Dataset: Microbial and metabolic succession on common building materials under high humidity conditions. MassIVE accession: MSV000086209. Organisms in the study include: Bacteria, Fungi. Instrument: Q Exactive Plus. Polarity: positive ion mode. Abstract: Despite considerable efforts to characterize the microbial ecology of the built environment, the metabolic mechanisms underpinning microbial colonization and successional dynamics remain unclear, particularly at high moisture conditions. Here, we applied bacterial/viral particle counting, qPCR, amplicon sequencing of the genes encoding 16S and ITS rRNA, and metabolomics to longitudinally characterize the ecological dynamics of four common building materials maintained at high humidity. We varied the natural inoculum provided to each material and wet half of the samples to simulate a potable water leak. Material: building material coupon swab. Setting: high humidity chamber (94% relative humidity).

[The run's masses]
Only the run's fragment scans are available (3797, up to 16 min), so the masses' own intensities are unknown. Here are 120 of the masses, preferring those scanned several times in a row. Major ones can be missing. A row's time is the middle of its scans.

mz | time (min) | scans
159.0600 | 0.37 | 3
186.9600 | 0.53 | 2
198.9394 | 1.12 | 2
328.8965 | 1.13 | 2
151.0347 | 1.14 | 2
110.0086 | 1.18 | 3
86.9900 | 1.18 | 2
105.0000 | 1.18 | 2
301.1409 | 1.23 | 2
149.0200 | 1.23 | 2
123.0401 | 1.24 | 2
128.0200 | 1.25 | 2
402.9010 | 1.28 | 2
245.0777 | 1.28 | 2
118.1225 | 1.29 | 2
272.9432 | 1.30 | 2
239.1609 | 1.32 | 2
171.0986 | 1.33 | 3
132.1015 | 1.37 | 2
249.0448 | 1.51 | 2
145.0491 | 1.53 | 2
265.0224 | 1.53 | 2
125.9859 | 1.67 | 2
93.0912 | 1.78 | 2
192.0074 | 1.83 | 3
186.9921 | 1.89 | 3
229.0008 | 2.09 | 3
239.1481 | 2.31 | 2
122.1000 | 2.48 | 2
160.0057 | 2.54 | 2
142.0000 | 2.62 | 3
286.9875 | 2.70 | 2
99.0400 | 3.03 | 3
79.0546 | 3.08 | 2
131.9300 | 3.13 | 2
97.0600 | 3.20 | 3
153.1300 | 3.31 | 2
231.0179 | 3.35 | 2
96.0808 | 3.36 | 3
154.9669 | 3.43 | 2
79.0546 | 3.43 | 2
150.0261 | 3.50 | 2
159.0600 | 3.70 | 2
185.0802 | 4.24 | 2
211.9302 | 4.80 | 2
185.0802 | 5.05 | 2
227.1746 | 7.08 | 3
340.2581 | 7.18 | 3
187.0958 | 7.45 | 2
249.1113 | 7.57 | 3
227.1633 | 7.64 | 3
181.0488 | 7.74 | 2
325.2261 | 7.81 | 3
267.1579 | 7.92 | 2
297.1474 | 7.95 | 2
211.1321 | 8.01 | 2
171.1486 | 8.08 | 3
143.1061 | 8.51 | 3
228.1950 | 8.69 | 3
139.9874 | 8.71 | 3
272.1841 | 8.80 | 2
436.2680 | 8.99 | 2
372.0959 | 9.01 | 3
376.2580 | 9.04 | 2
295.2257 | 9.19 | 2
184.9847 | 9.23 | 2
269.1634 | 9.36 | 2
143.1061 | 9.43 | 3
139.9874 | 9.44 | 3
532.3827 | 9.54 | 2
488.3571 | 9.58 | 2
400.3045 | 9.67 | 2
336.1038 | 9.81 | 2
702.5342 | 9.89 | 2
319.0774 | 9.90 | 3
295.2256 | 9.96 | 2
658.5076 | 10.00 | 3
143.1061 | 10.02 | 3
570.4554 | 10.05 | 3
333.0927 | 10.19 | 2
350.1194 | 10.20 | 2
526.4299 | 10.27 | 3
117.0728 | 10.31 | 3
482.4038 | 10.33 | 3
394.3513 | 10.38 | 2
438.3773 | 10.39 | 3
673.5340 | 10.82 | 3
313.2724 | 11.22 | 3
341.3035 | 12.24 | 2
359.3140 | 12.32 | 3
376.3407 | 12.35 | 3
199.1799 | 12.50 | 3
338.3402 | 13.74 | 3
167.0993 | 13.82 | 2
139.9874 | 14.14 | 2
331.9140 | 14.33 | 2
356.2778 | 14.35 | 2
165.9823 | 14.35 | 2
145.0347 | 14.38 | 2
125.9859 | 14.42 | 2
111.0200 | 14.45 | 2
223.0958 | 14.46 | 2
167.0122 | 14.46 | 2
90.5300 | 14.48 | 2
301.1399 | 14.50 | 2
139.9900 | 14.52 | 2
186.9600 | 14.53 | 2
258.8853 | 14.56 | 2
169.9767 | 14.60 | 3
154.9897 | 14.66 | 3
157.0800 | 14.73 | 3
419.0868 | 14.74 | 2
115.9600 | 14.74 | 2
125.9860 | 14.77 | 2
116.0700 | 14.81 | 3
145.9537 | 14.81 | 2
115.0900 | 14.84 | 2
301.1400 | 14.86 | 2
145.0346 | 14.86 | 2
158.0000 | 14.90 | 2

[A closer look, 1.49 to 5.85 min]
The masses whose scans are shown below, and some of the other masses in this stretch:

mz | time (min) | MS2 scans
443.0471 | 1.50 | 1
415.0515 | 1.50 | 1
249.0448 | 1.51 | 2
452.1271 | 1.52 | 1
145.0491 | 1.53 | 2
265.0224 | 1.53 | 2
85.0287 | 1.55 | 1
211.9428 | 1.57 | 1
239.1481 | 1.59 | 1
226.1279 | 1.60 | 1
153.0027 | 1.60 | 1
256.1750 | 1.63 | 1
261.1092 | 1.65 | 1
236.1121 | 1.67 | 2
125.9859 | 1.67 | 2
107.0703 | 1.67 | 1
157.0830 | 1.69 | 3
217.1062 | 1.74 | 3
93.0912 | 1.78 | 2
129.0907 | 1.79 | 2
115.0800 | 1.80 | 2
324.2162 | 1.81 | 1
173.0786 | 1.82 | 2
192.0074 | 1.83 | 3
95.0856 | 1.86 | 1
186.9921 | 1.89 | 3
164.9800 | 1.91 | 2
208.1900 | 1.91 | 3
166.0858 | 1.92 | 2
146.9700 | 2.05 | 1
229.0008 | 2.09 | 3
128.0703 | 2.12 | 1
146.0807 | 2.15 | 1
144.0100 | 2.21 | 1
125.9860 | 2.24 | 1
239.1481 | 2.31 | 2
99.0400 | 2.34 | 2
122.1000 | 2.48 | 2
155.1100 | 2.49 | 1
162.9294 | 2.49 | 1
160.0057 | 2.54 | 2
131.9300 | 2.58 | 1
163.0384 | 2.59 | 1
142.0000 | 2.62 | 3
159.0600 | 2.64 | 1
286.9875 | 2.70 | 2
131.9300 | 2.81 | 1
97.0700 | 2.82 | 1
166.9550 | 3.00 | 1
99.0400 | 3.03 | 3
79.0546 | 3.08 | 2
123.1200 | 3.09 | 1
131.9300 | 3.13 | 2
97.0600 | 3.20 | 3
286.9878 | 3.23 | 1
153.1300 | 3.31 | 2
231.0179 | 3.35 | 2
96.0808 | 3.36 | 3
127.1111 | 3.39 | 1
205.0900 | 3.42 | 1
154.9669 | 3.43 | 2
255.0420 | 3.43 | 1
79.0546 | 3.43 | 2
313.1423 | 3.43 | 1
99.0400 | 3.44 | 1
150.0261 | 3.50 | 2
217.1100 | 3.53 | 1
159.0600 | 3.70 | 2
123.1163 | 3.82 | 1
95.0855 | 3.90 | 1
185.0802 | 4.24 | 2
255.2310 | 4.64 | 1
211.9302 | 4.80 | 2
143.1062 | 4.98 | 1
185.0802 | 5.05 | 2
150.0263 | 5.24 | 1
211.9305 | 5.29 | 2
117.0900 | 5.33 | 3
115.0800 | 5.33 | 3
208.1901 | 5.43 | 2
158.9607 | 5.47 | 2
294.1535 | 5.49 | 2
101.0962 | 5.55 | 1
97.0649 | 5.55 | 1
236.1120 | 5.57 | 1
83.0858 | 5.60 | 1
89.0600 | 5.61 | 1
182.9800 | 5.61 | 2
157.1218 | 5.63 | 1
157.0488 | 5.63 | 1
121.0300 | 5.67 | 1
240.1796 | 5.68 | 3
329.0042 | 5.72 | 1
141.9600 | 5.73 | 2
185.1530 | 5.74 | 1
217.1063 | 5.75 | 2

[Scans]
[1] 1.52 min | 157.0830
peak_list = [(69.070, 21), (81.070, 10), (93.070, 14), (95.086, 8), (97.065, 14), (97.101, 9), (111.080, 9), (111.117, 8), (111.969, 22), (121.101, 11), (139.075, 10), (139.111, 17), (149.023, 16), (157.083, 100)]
Tentative composition C6H14NaO3+. This scan alone may not settle the call.

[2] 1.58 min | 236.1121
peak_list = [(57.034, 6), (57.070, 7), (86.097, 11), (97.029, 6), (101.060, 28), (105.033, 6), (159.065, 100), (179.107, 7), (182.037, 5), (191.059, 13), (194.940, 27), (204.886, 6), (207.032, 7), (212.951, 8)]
[M+NH4]+ of C9H14O6; a weak lead is triacetin, CC(=O)OCC(COC(C)=O)OC(C)=O or something close to it. (p = 0.63).
Assigned peaks: 159.065 = C7H11O4+ loss of C2H7NO2 | 105.033 = C7H5O+ | 101.060 = C5H9O2+ loss of C4H9NO4 | 97.029 = C5H5O2+ | 57.070 = C4H9+ loss of C5H9NO6 | 57.034 = C3H5O+ loss of C6H13NO5
Candidates for C9H14O6 [M+NH4]+, with the chance of each: triacetin, CC(=O)OCC(COC(C)=O)OC(C)=O 0.43 | none of these 0.57

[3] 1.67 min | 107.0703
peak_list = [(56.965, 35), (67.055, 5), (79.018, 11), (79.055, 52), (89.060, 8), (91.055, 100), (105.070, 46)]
The ion is C4H11O3+. Some main peaks are unassigned, so the spectrum may be mixed.

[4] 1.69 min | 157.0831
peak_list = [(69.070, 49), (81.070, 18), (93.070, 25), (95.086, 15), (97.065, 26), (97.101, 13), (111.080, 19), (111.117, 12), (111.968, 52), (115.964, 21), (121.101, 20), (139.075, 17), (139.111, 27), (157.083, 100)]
Tentative composition C6H14NaO3+. This scan alone may not settle the call.

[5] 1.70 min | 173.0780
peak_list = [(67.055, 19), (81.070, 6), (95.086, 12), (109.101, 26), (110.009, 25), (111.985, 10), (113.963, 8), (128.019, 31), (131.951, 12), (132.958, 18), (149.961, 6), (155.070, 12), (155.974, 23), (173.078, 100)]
C6H14NaO4+; most likely C6H14O4 as [M+Na]+. No structure assigned. Some main peaks are unassigned, so the spectrum may be mixed.

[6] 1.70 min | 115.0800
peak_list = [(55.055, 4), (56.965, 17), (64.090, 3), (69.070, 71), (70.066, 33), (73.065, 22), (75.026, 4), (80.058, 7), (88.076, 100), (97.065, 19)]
No formula scored well. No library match.

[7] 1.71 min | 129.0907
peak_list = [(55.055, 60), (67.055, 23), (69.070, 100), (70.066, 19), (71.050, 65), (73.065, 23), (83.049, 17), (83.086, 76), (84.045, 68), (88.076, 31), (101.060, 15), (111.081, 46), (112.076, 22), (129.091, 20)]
Losses from the precursor: H2O to 111.081, CH2O2 to 83.086, C2H6O to 83.049, C2H4O2 to 69.070. Small ions: 111.081 C7H11O+, 101.060 C5H9O2+, 88.076 C4H10NO+, 84.045 C4H6NO+, 83.086 C6H11+, 83.049 C5H7O+, 73.065 C4H9O+, 71.050 C4H7O+, 70.066 C4H8N+, 69.070 C5H9+, 67.055 C5H7+, 55.055 C4H7+. Commonly read as 84.045 (glutamate or glutamine fragment), 70.066 (proline immonium), though other structures fit. No formula scored well. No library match.

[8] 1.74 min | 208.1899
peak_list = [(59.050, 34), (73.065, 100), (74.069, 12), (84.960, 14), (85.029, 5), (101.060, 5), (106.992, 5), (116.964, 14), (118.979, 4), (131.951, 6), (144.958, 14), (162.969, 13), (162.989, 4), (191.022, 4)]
C10H26NO3+; most likely C10H22O3 as [M+NH4]+. No structure assigned. (p = 0.81).
Assigned peaks: 101.060 = C5H9O2+ | 73.065 = C4H9O+ | 59.050 = C3H7O+

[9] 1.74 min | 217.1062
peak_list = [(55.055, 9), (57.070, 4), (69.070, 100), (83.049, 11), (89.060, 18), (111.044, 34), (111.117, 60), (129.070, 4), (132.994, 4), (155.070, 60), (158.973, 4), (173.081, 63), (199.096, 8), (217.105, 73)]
Candidate ion formulas, none certain: C10H17O5+ 0.82; C9H14N4NaO+ 0.18. If C10H17O5+: assigned ions: 199.096 C10H15O4+, 173.081 C8H13O4+, 155.070 C8H11O3+, 111.117 C8H15+, 111.044 C6H7O2+, 89.060 C4H9O2+, 83.049 C5H7O+, 69.070 C5H9+, 55.055 C4H7+. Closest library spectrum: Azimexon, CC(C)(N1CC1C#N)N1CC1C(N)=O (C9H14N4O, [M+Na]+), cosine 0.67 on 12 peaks; too weak to name it.

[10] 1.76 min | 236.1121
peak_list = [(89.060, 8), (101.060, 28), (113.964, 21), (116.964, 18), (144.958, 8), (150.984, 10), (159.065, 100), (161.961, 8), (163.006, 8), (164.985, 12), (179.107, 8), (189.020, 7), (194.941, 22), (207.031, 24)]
[M+NH4]+ of C9H14O6; best candidate, uncertain: triacetin, CC(=O)OCC(COC(C)=O)OC(C)=O. (p = 0.55).
Assigned peaks: 159.065 = C7H11O4+ loss of C2H7NO2 | 101.060 = C5H9O2+ loss of C4H9NO4 | 89.060 = C4H9O2+ loss of C5H9NO4
Candidates for C9H14O6 [M+NH4]+, with the chance of each: triacetin, CC(=O)OCC(COC(C)=O)OC(C)=O 0.55 | 1,1-diacetyloxypropan-2-yl acetate, CC(=O)OC(C)C(OC(C)=O)OC(C)=O 0.08 | none of these 0.37

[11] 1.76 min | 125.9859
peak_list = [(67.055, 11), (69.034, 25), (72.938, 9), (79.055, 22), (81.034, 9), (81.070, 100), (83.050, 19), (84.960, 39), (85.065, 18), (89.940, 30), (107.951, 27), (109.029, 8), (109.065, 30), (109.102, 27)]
No formula scored well. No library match.

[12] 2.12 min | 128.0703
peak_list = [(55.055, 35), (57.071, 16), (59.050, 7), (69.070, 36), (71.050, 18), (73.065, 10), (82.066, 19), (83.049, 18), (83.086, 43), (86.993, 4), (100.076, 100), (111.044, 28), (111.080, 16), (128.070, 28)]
The ion is C6H10NO2+. (p = 0.98).
Assigned peaks: 128.070 = C6H10NO2+ (precursor) | 111.044 = C6H7O2+ loss of NH3 | 100.076 = C5H10NO+ loss of CO | 83.049 = C5H7O+ loss of CH3NO | 82.066 = C5H8N+ loss of CH2O2 | 73.065 = C4H9O+ loss of C2HNO | 71.050 = C4H7O+ loss of C2H3NO | 69.070 = C5H9+ loss of CHNO2 | 59.050 = C3H7O+ loss of C3H3NO | 57.071 = C4H9+ loss of C2HNO2 | 55.055 = C4H7+ loss of C2H3NO2

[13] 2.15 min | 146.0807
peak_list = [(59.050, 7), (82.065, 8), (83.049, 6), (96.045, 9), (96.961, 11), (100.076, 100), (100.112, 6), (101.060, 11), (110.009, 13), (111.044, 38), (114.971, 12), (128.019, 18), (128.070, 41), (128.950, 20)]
C6H12NO3+; most likely C6H11NO3 as [M+H]+. No structure assigned. (p = 0.93).
Assigned peaks: 128.070 = C6H10NO2+ loss of H2O | 111.044 = C6H7O2+ loss of H2O + NH3 | 101.060 = C5H9O2+ loss of CH3NO | 100.076 = C5H10NO+ loss of CH2O2 | 96.045 = C5H6NO+ | 83.049 = C5H7O+ loss of CH5NO2 | 82.065 = C5H8N+ loss of CH2O2 + H2O | 59.050 = C3H7O+ loss of C3H5NO2
Candidates for C6H11NO3 [M+H]+, with the chance of each: adipamic acid, NC(=O)CCCCC(=O)O 0.17 | none of these 0.83

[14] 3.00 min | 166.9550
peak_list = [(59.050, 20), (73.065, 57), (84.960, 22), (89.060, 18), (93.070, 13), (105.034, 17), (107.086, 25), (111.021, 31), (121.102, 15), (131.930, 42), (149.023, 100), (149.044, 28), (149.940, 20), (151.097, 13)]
No formula scored well. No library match.

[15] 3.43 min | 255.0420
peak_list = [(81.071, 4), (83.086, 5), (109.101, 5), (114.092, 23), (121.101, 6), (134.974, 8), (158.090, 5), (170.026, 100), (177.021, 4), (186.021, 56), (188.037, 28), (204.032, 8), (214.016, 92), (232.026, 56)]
No formula scored well. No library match.

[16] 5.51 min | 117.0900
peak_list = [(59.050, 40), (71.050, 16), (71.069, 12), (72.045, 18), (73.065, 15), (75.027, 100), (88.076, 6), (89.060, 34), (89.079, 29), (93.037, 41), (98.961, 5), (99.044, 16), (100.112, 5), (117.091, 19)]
C6H13O2+; most likely C6H12O2 as [M+H]+. No structure assigned. Some main peaks are unassigned, so the spectrum may be mixed.

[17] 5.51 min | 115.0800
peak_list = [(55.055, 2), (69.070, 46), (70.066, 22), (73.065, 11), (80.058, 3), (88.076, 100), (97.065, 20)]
No formula scored well. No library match.

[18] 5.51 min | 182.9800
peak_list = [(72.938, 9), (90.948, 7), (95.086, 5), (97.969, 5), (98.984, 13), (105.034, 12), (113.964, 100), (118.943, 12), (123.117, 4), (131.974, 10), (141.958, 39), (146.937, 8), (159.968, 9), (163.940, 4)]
Reads as inorganic or metal-containing ion. (p = 0.80)

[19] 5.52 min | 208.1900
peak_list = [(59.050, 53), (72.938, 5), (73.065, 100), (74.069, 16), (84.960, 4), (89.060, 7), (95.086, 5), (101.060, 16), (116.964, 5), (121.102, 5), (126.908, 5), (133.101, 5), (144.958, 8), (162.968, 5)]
C10H26NO3+; most likely C10H22O3 as [M+NH4]+. No structure assigned. This scan alone may not settle the call. (p = 0.77).
Assigned peaks: 101.060 = C5H9O2+ | 95.086 = C7H11+ | 89.060 = C4H9O2+ | 73.065 = C4H9O+ | 59.050 = C3H7O+

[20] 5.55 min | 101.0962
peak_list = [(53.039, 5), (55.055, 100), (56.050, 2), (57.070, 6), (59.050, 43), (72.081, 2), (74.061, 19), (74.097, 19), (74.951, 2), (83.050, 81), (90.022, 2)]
C6H13O+; most likely C6H12O as [M+H]+. No structure assigned. (p = 0.72).
Assigned peaks: 59.050 = C3H7O+ loss of C3H6 | 57.070 = C4H9+ loss of C2H4O | 55.055 = C4H7+ loss of C2H6O | 53.039 = C4H5+
Candidates for C6H12O [M+H]+, with the chance of each: Methyl isobutyl ketone, CC(=O)CC(C)C 0.46 | none of these 0.54

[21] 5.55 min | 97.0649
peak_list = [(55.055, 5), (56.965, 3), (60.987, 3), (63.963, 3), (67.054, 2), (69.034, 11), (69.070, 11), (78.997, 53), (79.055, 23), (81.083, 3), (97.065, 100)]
Tentative composition C6H9O+. This scan alone may not settle the call.

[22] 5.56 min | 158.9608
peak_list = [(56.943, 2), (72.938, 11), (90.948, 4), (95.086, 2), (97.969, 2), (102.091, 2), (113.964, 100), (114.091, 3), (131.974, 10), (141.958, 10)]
Reads as inorganic or metal-containing ion. (p = 0.80)

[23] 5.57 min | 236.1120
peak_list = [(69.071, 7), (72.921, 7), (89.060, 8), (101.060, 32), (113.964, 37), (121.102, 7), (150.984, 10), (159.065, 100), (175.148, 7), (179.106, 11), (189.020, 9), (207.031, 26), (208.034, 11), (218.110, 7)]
[M+NH4]+ of C9H14O6; best candidate, uncertain: triacetin, CC(=O)OCC(COC(C)=O)OC(C)=O. (p = 0.56).
Assigned peaks: 159.065 = C7H11O4+ loss of C2H7NO2 | 101.060 = C5H9O2+ loss of C4H9NO4 | 89.060 = C4H9O2+ loss of C5H9NO4 | 69.071 = C5H9+ loss of C4H9NO6
Candidates for C9H14O6 [M+NH4]+, with the chance of each: triacetin, CC(=O)OCC(COC(C)=O)OC(C)=O 0.56 | 1,1-diacetyloxypropan-2-yl acetate, CC(=O)OC(C)C(OC(C)=O)OC(C)=O 0.08 | none of these 0.36

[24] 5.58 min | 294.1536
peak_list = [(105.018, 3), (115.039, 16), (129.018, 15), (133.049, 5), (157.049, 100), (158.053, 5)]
Likely Triethyl citrate, CCOC(=O)CC(O)(CC(=O)OCC)C(=O)OCC (C12H20O7, [M+NH4]+). (p = 0.88). Class: Carboxylic acids and derivatives.
Assigned peaks: 157.049 = C7H9O4+ | 133.049 = C5H9O4+ loss of C7H15NO3 | 129.018 = C5H5O4+ | 115.039 = C5H7O3+ loss of C7H17NO4
Candidates for C12H20O7 [M+NH4]+, with the chance of each: Triethyl citrate, CCOC(=O)CC(O)(CC(=O)OCC)C(=O)OCC 0.88 | none of these 0.12

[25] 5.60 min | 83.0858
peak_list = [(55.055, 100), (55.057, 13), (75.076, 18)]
The ion is C6H11+. This scan alone may not settle the call. (p = 0.96).
Assigned peaks: 55.055 = C4H7+ loss of C2H4

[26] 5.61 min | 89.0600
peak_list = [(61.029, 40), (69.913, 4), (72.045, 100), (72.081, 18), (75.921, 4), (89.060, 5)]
The ion is C4H9O2+. This scan alone may not settle the call. Some main peaks are unassigned, so the spectrum may be mixed.

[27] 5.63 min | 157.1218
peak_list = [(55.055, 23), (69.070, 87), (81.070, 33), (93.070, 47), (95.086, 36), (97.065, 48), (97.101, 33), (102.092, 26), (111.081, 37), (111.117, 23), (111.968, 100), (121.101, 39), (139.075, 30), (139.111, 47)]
C9H17O2+; most likely C9H16O2 as [M+H]+. No structure assigned. (p = 0.98).
Assigned peaks: 139.111 = C9H15O+ loss of H2O | 121.101 = C9H13+ loss of 2 H2O | 111.117 = C8H15+ loss of CH2O2 | 111.081 = C7H11O+ loss of C2H6O | 97.101 = C7H13+ loss of C2H4O2 | 97.065 = C6H9O+ loss of C3H8O | 95.086 = C7H11+ loss of C2H6O2 | 93.070 = C7H9+ | 81.070 = C6H9+ loss of C3H8O2 | 69.070 = C5H9+ loss of C4H8O2 | 55.055 = C4H7+ loss of C5H10O2
Candidates for C9H16O2 [M+H]+, with the chance of each: Delta-nonalactone, CCCCC1CCCC(=O)O1 0.11 | Hept-trans-2-en-1-yl acetate, CCCCC=CCOC(C)=O 0.07 | Allyl hexanoate, C=CCOC(=O)CCCCC 0.07 | hex-2-en-1-yl propanoate, CCCC=CCOC(=O)CC 0.04 | none of these 0.71

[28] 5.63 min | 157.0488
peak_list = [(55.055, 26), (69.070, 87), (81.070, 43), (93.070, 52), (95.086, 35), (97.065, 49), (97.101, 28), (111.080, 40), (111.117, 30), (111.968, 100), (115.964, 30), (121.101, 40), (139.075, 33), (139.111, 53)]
Tentative composition C7H9O4+. This ion alone may not settle the call. Some main peaks are unassigned, so the spectrum may be mixed.

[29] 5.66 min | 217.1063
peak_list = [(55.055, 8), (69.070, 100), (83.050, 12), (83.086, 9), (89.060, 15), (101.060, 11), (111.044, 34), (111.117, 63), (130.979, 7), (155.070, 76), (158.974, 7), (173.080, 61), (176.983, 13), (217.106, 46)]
C10H17O5+; most likely C10H16O5 as [M+H]+. No structure assigned. (p = 0.88).
Assigned peaks: 217.106 = C10H17O5+ (precursor) | 173.080 = C8H13O4+ loss of C2H4O | 155.070 = C8H11O3+ loss of C2H6O2 | 111.117 = C8H15+ loss of C2H2O5 | 111.044 = C6H7O2+ loss of C4H10O3 | 101.060 = C5H9O2+ loss of C5H8O3 | 89.060 = C4H9O2+ loss of C6H8O3 | 83.086 = C6H11+ loss of C4H6O5 | 83.050 = C5H7O+ loss of C5H10O4 | 69.070 = C5H9+ loss of C5H8O5 | 55.055 = C4H7+ loss of C6H10O5

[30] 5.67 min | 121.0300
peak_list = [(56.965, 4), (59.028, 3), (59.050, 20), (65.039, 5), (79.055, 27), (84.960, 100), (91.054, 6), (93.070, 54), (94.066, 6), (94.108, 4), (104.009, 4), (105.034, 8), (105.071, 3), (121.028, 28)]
Tentative composition C7H5O2+. Some main peaks are unassigned, so the spectrum may be mixed.

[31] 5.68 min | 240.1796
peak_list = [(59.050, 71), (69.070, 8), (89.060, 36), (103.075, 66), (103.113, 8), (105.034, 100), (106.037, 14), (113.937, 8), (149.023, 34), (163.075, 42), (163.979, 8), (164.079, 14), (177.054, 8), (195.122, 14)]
The ion is C10H26NO5+.

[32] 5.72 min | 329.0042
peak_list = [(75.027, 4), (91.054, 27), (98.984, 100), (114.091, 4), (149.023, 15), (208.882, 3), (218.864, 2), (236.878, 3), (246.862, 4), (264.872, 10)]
Candidate ion formulas, none certain: C12H10O9P+ 0.77; C14H10KO7+ 0.08. If C12H10O9P+: fragment formulas: 149.023 C8H5O3+, 98.984 H4O4P+, 91.054 C7H7+. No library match.

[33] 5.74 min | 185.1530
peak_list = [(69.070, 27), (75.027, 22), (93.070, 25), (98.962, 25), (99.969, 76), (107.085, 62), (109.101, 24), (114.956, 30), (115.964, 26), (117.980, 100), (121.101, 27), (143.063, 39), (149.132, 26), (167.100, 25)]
C11H21O2+; most likely C11H20O2 as [M+H]+. No structure assigned. Some main peaks are unassigned, so the spectrum may be mixed.

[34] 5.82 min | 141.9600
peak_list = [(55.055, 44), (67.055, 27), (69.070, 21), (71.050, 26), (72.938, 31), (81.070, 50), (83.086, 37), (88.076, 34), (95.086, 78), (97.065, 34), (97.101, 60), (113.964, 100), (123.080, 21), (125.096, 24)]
No formula scored well. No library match.

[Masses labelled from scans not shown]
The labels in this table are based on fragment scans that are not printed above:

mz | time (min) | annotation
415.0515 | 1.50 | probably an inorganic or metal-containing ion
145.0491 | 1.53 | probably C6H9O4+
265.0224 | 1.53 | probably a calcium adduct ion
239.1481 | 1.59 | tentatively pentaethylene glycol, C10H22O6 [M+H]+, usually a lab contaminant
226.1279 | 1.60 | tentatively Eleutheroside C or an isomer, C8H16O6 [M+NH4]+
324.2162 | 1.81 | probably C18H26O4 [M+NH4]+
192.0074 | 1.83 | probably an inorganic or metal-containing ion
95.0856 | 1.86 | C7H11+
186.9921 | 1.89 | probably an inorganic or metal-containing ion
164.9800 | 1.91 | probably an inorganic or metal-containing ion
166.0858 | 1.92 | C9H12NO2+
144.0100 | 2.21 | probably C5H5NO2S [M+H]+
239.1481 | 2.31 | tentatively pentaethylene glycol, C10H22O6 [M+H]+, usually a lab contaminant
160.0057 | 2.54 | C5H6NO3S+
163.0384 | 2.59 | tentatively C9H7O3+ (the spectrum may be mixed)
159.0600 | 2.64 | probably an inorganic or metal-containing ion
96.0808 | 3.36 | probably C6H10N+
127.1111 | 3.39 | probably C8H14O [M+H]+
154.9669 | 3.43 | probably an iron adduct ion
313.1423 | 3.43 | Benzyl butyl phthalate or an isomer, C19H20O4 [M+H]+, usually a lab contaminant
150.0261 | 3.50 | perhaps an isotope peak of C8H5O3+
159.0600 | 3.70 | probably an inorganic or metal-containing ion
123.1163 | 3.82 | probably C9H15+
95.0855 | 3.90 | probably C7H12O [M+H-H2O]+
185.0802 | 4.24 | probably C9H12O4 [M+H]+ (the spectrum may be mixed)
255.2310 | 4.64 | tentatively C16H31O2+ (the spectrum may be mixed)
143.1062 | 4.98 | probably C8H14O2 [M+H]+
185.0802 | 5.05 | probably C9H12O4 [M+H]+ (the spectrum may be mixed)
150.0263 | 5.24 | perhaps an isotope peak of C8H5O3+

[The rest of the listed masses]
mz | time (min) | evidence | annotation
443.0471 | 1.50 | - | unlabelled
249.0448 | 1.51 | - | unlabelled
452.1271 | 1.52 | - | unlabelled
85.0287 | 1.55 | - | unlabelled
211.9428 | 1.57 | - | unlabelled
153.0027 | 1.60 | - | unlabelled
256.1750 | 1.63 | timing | probably [M+NH4]+ of the molecule that gives 239.1481 (tentatively pentaethylene glycol), usually a lab contaminant
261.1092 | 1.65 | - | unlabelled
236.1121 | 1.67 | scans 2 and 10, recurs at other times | tentatively triacetin or an isomer, C9H14O6 [M+NH4]+ (perhaps background, or a peak's tail)
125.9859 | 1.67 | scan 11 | unlabelled
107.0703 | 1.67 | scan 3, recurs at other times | probably C4H11O3+ (the spectrum may be mixed) (perhaps background, or a peak's tail)
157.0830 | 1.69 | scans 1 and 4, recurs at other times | tentatively C6H14NaO3+ (perhaps background, or a peak's tail)
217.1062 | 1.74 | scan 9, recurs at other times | unlabelled (perhaps background, or a peak's tail)
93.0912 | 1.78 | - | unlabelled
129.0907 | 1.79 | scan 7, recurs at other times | unlabelled (perhaps background, or a peak's tail)
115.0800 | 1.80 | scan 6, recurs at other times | unlabelled (perhaps background, or a peak's tail)
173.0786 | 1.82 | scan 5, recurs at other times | probably C6H14O4 [M+Na]+ (the spectrum may be mixed) (perhaps background, or a peak's tail)
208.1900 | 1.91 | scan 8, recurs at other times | probably C10H22O3 [M+NH4]+ (perhaps background, or a peak's tail)
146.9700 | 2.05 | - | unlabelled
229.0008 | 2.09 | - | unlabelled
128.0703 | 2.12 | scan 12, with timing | probably [M+H-H2O]+ of the molecule that gives 146.0807 (C6H11NO3)
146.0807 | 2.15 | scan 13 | probably C6H11NO3 [M+H]+
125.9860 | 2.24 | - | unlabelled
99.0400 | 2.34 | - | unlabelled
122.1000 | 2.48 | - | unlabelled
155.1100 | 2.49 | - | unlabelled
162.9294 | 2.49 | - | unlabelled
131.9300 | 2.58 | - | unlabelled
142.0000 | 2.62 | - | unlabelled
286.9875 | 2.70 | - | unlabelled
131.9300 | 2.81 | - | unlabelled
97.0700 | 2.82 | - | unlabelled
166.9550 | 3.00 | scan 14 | unlabelled
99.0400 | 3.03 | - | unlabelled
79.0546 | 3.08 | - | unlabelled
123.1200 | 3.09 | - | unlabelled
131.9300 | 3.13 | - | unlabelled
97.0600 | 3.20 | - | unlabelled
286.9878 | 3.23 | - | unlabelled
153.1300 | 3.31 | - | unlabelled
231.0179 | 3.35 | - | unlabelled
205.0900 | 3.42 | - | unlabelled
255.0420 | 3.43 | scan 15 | unlabelled
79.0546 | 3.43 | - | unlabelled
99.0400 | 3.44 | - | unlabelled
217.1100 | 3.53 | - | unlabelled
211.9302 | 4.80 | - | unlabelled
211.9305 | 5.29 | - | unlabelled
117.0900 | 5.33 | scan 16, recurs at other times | probably C6H12O2 [M+H]+ (the spectrum may be mixed) (perhaps background, or a peak's tail)
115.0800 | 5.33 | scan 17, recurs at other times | unlabelled (perhaps background, or a peak's tail)
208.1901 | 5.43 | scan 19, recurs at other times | probably C10H22O3 [M+NH4]+ (perhaps background, or a peak's tail)
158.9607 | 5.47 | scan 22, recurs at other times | probably an inorganic or metal-containing ion (perhaps background, or a peak's tail)
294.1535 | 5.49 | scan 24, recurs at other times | likely Triethyl citrate, C12H20O7 [M+NH4]+, usually a lab contaminant (perhaps background, or a peak's tail)
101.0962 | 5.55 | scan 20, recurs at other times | probably C6H12O [M+H]+ (perhaps background, or a peak's tail)
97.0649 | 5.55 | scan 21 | tentatively C6H9O+
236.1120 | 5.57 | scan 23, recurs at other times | tentatively triacetin, C9H14O6 [M+NH4]+ (perhaps background, or a peak's tail)
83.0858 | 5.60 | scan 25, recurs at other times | probably C6H11+ (perhaps background, or a peak's tail)
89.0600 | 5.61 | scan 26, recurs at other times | probably C4H9O2+ (the spectrum may be mixed) (perhaps background, or a peak's tail)
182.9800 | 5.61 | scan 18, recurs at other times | probably an inorganic or metal-containing ion (perhaps background, or a peak's tail)
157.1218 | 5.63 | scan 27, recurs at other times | probably C9H16O2 [M+H]+ (perhaps background, or a peak's tail)
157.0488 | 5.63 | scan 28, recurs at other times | tentatively C7H9O4+ (the spectrum may be mixed) (perhaps background, or a peak's tail)
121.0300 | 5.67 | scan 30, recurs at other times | tentatively C7H5O2+ (the spectrum may be mixed) (perhaps background, or a peak's tail)
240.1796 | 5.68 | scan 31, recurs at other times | probably C10H26NO5+ (perhaps background, or a peak's tail)
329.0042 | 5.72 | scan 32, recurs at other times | unlabelled (perhaps background, or a peak's tail)
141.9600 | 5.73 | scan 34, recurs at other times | unlabelled (perhaps background, or a peak's tail)
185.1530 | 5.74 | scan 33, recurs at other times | probably C11H20O2 [M+H]+ (the spectrum may be mixed) (perhaps background, or a peak's tail)
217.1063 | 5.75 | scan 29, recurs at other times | probably C10H16O5 [M+H]+ (perhaps background, or a peak's tail)

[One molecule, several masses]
- At 1.59 min, 2 masses probably come from one molecule, tentatively pentaethylene glycol (C10H22O6), usually a lab contaminant: 239.1481 [M+H]+ and 256.1750 [M+NH4]+.
- At 2.15 min, 2 masses probably come from one molecule, C6H11NO3: 146.0807 [M+H]+ and 128.0703 [M+H-H2O]+.